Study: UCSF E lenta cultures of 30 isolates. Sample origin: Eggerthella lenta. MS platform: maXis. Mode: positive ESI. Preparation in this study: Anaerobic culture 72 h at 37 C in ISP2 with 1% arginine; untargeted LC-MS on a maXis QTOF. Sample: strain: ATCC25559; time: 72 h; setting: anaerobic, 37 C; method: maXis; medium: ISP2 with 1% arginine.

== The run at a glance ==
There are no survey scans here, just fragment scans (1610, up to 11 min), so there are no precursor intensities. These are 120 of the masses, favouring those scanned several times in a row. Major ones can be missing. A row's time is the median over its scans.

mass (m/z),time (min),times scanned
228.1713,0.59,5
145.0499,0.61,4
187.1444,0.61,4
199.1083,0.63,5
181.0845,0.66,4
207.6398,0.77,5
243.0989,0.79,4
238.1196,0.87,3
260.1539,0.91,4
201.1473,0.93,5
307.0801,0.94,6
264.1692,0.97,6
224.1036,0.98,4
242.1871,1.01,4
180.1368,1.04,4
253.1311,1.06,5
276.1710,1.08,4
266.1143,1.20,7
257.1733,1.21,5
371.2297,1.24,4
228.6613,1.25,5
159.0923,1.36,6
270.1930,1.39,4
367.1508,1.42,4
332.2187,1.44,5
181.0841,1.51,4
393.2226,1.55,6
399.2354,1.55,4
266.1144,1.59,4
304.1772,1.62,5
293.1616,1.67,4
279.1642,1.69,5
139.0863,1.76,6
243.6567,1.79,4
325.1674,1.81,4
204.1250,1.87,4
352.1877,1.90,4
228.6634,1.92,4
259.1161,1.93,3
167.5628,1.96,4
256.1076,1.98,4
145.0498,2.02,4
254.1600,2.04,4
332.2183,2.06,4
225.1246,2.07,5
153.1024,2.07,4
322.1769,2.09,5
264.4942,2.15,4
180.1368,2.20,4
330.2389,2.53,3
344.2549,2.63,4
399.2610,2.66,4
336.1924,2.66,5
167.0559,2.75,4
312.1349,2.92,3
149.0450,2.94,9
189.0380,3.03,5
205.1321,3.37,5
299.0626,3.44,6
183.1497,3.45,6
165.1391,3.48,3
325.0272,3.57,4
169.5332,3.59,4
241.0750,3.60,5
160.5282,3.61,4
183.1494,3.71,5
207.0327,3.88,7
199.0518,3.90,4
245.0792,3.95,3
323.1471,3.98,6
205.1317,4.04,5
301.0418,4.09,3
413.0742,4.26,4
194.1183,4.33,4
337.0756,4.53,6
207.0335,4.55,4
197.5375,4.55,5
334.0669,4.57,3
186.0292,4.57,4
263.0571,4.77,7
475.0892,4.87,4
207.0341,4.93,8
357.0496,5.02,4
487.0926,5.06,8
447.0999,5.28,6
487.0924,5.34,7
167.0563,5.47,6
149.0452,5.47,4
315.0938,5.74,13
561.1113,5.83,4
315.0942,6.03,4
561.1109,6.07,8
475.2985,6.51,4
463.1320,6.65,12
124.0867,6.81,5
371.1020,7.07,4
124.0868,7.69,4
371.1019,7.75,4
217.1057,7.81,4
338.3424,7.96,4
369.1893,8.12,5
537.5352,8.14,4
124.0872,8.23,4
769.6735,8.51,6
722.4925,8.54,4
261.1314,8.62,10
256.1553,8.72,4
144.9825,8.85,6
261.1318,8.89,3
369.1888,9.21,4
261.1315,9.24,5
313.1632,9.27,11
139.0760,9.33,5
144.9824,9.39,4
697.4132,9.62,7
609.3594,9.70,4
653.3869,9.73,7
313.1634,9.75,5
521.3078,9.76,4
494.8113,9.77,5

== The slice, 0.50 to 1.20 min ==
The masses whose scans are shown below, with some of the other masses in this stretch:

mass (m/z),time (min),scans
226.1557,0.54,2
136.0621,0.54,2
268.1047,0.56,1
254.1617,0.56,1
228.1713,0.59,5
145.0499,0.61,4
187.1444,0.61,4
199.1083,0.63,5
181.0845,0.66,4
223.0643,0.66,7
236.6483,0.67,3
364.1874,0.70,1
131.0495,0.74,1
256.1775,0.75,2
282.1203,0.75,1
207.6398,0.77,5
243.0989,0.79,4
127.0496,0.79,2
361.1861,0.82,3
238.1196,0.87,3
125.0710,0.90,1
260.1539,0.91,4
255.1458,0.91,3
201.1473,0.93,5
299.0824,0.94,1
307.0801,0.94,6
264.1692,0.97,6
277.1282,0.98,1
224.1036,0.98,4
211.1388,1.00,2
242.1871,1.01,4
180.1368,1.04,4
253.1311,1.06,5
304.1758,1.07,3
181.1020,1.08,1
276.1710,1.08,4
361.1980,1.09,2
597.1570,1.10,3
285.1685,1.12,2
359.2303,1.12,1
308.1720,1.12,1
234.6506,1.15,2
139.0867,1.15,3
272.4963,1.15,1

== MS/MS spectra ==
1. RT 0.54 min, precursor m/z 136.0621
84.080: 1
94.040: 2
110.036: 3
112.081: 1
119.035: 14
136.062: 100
Fragments: 119.035 C5H3N4+, 94.040 C4H4N3+. Composition C5H6N5+; not identified further. Class: Imidazopyrimidines.

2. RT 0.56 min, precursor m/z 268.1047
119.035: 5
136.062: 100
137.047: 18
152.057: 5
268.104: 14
Neutral losses: C5H8O4 to 136.062. Likely Adenosine, Nc1ncnc2c1ncn2C1OC(CO)C(O)C1O (C10H13N5O4, [M+H]+). Class: Purine nucleosides.
Ranked candidates for C10H13N5O4 [M+H]+: 0.84 Adenosine, Nc1ncnc2c1ncn2C1OC(CO)C(O)C1O; 0.16 other

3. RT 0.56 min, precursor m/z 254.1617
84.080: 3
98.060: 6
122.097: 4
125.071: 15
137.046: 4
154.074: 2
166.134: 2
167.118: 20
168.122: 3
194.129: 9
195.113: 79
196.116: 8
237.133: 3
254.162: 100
Tentatively Verpacamide A, NC(N)=NCCCC1NC(=O)C2CCCN2C1=O or a related isomer (C11H19N5O2, [M+H]+). Class: Carboxylic acids and derivatives.

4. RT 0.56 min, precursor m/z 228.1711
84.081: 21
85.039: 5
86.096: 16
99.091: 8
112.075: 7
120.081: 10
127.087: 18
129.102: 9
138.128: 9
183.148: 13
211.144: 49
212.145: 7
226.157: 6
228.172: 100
Likely formula C11H21N3O2 ([M+H]+, ion C11H22N3O2+).
Ranked candidates for C11H21N3O2 [M+H]+: 0.06 CC(C)CC1NC(=O)C(CCCN)NC1=O (in silico); 0.04 3-(4-aminobutyl)-6-propan-2-ylpiperazine-2,5-dione, CC(C)C1NC(=O)C(CCCCN)NC1=O (in silico); 0.90 other

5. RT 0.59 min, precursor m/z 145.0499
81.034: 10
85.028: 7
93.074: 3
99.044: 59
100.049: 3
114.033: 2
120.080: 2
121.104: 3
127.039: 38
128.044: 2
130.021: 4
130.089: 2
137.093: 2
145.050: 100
Neutral losses: H2O to 127.039, CH2O2 to 99.044, C2H4O2 to 85.028, CH2O2 + H2O to 81.034. Composition C6H9O4+; not identified further. A better scan would help confirm this.

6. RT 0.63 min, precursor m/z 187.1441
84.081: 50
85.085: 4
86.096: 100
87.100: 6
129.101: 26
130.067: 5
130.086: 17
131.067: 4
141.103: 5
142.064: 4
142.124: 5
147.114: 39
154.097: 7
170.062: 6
Fragment formulas: 86.096 C5H12N+, 84.081 C5H10N+. Likely formula C9H18N2O2 ([M+H]+, ion C9H19N2O2+).

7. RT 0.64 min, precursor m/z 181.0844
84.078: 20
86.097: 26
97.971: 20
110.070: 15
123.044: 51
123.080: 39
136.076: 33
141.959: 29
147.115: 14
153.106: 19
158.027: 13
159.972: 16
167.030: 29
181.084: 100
Low-mass fragments fit 136.076 C8H10NO+. Formula: undetermined. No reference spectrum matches.

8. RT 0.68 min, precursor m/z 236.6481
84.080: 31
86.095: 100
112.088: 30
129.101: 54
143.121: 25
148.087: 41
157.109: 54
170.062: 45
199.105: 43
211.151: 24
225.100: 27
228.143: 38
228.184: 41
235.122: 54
Formula: undetermined. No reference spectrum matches.

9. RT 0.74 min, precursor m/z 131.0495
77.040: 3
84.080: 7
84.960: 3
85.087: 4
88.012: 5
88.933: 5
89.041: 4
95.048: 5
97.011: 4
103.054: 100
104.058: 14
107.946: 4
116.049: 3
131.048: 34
Neutral losses: CO to 103.054. Composition C9H7O+; not identified further. A better scan would help confirm this.

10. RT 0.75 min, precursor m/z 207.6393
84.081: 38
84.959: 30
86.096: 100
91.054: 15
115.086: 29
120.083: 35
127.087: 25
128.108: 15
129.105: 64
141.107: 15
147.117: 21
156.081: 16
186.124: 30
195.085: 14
Formula: undetermined. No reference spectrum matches.

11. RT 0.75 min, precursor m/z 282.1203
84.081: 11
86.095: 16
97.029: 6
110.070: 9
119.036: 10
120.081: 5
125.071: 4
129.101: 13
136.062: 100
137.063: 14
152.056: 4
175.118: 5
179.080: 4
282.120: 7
Neutral losses: C6H10O4 to 136.062. Assigned ions: 136.062 C5H6N5+, 119.036 C5H3N4+, 97.029 C5H5O2+, 84.081 C5H10N+. Likely formula C11H15N5O4 ([M+H]+, ion C11H16N5O4+).
Ranked candidates for C11H15N5O4 [M+H]+: 0.05 3'-O-Methyladenosine, COC1C(CO)OC(n2cnc3c(N)ncnc32)C1O; 0.04 CC1(O)C(CO)OC(n2cnc3c(N)ncnc32)C1O; 0.03 2-(6-aminopurin-9-yl)-5-(2-hydroxyethyl)oxolane-3,4-diol, Nc1ncnc2c1ncn2C1OC(CCO)C(O)C1O; 0.88 other

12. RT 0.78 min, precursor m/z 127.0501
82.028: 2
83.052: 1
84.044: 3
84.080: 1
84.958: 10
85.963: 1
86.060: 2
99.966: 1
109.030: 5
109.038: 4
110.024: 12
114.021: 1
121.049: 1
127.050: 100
Neutral losses: NH3 to 110.024, HNCO to 84.044, CH3NO to 82.028. Composition C5H7N2O2+; not identified further. A better scan would help confirm this.

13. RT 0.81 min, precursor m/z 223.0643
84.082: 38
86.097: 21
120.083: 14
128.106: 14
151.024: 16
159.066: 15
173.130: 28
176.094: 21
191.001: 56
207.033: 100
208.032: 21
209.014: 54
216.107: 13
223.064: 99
Formula: undetermined. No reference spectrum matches.

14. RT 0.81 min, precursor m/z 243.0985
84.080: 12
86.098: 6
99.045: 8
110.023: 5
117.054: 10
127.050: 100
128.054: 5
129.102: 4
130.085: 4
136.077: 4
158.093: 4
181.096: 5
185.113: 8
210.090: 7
Peaks explained: 127.050 C5H7N2O2+, 117.054 C5H9O3+, 99.045 C5H7O2+. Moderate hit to Thymidine, Cc1cn(C2CC(O)C(CO)O2)c(=O)[nH]c1=O; C10H14N2O5 as [M+H]+. The formula is firmer than the structure. Class: Nucleosides, nucleotides, and analogues > Pyrimidine nucleosides.

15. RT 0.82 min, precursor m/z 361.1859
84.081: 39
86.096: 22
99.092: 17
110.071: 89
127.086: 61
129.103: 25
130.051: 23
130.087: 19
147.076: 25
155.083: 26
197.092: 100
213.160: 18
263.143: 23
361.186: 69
Low-mass fragments fit 129.103 C6H13N2O+, 110.071 C5H8N3+, 99.092 C5H11N2+, 86.096 C5H12N+, 84.081 C5H10N+. Formula: undetermined. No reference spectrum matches.

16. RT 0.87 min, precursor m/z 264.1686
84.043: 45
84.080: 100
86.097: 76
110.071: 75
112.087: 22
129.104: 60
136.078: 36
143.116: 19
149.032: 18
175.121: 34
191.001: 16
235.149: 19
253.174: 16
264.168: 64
Likely formula C12H23N3O2 ([M+Na]+, ion C12H23N3NaO2+). This ion alone may not settle the call.

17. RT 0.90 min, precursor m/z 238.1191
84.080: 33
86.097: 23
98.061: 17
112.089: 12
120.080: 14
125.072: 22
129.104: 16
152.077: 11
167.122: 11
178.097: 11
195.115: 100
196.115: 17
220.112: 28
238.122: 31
Neutral losses: C2H4O2 to 178.097. Ion formula probably C11H16N3O3+. A better scan would help confirm this.

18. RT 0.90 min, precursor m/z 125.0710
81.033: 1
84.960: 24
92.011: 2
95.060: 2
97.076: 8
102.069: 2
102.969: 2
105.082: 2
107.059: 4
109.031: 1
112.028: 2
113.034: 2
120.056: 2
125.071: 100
Neutral losses: CO to 97.076. Likely formula C6H8N2O ([M+H]+, ion C6H9N2O+).

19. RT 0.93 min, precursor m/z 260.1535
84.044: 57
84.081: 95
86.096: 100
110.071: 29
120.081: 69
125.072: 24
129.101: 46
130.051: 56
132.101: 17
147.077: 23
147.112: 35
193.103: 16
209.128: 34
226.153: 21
Low-mass fragments fit 86.096 C5H12N+, 84.081 C5H10N+, 84.044 C4H6NO+. Formula: undetermined. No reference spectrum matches.

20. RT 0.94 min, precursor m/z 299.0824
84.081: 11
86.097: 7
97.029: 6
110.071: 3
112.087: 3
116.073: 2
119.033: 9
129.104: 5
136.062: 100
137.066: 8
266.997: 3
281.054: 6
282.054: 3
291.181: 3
Low-mass fragments fit 97.029 C5H5O2+, 86.097 C5H12N+, 84.081 C5H10N+. Formula candidates: C11H15N4O4S+, score 0.36. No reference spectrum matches.

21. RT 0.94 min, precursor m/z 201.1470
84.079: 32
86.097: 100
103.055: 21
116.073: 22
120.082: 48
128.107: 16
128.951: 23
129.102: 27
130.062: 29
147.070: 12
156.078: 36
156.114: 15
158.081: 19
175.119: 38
Formula: undetermined. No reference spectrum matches.

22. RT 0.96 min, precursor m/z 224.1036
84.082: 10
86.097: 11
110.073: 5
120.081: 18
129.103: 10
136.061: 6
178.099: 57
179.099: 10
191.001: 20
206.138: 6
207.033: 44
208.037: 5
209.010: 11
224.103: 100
Neutral losses: CH2O2 to 178.099. Likely formula C10H13N3O3 ([M+H]+, ion C10H14N3O3+).

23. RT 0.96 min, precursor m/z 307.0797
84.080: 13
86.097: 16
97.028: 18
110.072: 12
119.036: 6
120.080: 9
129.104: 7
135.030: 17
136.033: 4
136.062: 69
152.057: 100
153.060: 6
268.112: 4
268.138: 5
Low-mass fragments fit 86.097 C5H12N+. Formula: undetermined. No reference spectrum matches.

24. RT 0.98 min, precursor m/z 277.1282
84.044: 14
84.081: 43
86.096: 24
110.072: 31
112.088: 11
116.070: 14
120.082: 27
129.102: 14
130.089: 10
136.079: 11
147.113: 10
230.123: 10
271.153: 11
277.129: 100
Low-mass fragments fit 147.113 C6H15N2O2+, 120.082 C8H10N+, 116.070 C5H10NO2+, 84.081 C5H10N+, 84.044 C4H6NO+. Formula: undetermined. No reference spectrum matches.

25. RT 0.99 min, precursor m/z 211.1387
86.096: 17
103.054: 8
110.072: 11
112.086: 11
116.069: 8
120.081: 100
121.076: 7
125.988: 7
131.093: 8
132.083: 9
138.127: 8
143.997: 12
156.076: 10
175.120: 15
Formula: undetermined. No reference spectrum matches.

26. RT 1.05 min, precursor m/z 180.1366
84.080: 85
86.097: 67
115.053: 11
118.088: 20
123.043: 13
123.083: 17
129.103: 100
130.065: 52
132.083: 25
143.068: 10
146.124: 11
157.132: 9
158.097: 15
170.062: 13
Low-mass fragments fit 86.097 C5H12N+, 84.080 C5H10N+. Formula: undetermined. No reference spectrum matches.

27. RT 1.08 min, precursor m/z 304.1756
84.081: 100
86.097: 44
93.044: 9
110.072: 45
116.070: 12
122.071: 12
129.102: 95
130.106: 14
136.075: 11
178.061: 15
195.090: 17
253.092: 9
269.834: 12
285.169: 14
Ion formula probably C14H26NO6+. This spectrum alone may not be enough to confirm it.

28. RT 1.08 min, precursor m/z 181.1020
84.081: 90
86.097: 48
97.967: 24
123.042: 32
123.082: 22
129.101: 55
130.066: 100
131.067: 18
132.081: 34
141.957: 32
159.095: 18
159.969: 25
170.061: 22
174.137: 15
Low-mass fragments fit 86.097 C5H12N+. Formula: undetermined. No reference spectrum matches.

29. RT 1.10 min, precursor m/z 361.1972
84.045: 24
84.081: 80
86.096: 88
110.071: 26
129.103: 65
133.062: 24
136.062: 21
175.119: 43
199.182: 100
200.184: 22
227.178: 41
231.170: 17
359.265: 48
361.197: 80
Peaks explained: 175.119 C6H15N4O2+, 129.103 C6H13N2O+, 110.071 C5H8N3+, 86.096 C5H12N+, 84.081 C5H10N+, 84.045 C4H6NO+. Ion formula probably C17H25N6O3+.
Ranked candidates for C17H24N6O3 [M+H]+: 0.43 N=C(N)NCCCC(N)C(=O)NC(Cc1c[nH]c2ccccc12)C(=O)O; 0.57 other

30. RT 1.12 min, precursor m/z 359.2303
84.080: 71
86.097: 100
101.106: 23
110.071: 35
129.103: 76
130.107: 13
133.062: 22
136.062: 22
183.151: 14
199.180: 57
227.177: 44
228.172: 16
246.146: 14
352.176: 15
Assigned ions: 199.180 C11H23N2O+, 129.103 C6H13N2O+, 86.097 C5H12N+, 84.080 C5H10N+. Likely formula C16H30N4O5 ([M+H]+, ion C16H31N4O5+). Class: Polypeptides.
Ranked candidates for C16H30N4O5 [M+H]+: 0.05 Ile-Leu-Asn, CCC(C)C(N)C(=O)NC(CC(C)C)C(=O)NC(CC(N)=O)C(=O)O; 0.04 Leu-Ile-Asn, CCC(C)C(NC(=O)C(N)CC(C)C)C(=O)NC(CC(N)=O)C(=O)O; 0.04 Leu-Leu-Asn, CC(C)CC(N)C(=O)NC(CC(C)C)C(=O)NC(CC(N)=O)C(=O)O; 0.03 Ile-Ile-Asn, CCC(C)C(N)C(=O)NC(C(=O)NC(CC(N)=O)C(=O)O)C(C)CC; 0.84 other

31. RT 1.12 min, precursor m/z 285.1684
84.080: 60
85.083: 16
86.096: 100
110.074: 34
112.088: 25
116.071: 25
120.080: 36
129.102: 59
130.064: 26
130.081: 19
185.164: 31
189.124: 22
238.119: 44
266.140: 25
Low-mass fragments fit 120.080 C8H10N+, 86.096 C5H12N+. Formula: undetermined. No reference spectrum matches.

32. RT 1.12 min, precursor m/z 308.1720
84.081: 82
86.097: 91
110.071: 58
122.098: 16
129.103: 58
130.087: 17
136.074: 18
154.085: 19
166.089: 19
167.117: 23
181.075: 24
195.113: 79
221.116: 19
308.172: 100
Low-mass fragments fit 130.087 C6H12NO2+, 129.103 C6H13N2O+, 110.071 C5H8N3+, 86.097 C5H12N+, 84.081 C5H10N+. Formula candidates: C14H22N5O3+, score 0.14. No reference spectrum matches.

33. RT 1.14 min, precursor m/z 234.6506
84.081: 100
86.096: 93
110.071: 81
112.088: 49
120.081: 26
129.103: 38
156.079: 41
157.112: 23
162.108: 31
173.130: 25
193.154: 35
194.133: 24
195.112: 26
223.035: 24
Formula: undetermined. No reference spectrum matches.

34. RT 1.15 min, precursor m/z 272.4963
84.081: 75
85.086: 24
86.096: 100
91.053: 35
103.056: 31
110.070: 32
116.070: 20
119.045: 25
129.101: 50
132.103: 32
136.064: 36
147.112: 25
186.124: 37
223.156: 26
Formula: undetermined. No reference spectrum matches.

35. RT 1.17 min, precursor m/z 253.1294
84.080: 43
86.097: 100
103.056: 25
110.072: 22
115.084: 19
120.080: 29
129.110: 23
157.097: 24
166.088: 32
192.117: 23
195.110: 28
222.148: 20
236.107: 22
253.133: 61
Low-mass fragments fit 86.097 C5H12N+. Formula: undetermined. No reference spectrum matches.

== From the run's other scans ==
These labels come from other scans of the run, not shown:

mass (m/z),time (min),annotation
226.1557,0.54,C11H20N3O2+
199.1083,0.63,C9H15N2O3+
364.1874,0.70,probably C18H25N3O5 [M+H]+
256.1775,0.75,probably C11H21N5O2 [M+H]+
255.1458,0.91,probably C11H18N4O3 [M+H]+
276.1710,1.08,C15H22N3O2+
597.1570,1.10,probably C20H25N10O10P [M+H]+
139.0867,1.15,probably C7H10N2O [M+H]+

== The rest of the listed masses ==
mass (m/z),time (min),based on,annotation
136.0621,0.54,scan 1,C5H6N5+
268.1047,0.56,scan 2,"likely Adenosine, C10H13N5O4 [M+H]+"
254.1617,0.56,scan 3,"tentatively Verpacamide A or an isomer, C11H19N5O2 [M+H]+"
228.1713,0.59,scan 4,probably C11H21N3O2 [M+H]+
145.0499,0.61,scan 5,probably C6H9O4+
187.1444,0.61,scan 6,probably C9H18N2O2 [M+H]+
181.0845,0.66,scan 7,unassigned
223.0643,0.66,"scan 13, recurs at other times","unassigned (perhaps background, or a peak's tail)"
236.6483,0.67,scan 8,unassigned
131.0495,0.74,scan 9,probably C9H7O+
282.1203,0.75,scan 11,probably C11H15N5O4 [M+H]+
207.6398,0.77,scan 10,unassigned
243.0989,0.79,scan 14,"tentatively Thymidine or an isomer, C10H14N2O5 [M+H]+"
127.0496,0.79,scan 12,probably C5H7N2O2+
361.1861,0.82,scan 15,unassigned
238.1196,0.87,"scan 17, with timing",probably [M+H-NH3]+ of the molecule that gives 255.1458 (C11H18N4O3)
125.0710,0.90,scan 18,probably C6H8N2O [M+H]+
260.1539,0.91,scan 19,unassigned
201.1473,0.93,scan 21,unassigned
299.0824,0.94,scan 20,unassigned
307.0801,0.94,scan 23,unassigned
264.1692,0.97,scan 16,probably C12H23N3O2 [M+Na]+
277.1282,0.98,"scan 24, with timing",probably [M+Na]+ of the molecule that gives 255.1458 (C11H18N4O3)
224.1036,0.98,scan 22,probably C10H13N3O3 [M+H]+
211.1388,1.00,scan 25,unassigned
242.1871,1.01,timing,probably [M+H]+ of the molecule that gives 264.1692 (C12H23N3O2)
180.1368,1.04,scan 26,unassigned
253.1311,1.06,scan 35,unassigned
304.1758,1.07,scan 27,tentatively C14H26NO6+
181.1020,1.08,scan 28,unassigned
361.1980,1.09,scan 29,tentatively C17H25N6O3+
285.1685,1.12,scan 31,unassigned
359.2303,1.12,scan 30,probably C16H30N4O5 [M+H]+
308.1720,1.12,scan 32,unassigned
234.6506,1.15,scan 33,unassigned
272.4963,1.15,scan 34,unassigned

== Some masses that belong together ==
- At 0.91 min, 3 masses probably come from one molecule, C11H18N4O3: 255.1458 [M+H]+, 277.1282 [M+Na]+ and 238.1196 [M+H-NH3]+.
- At 0.97 min, 2 masses probably come from one molecule, C12H23N3O2: 264.1692 [M+Na]+ and 242.1871 [M+H]+.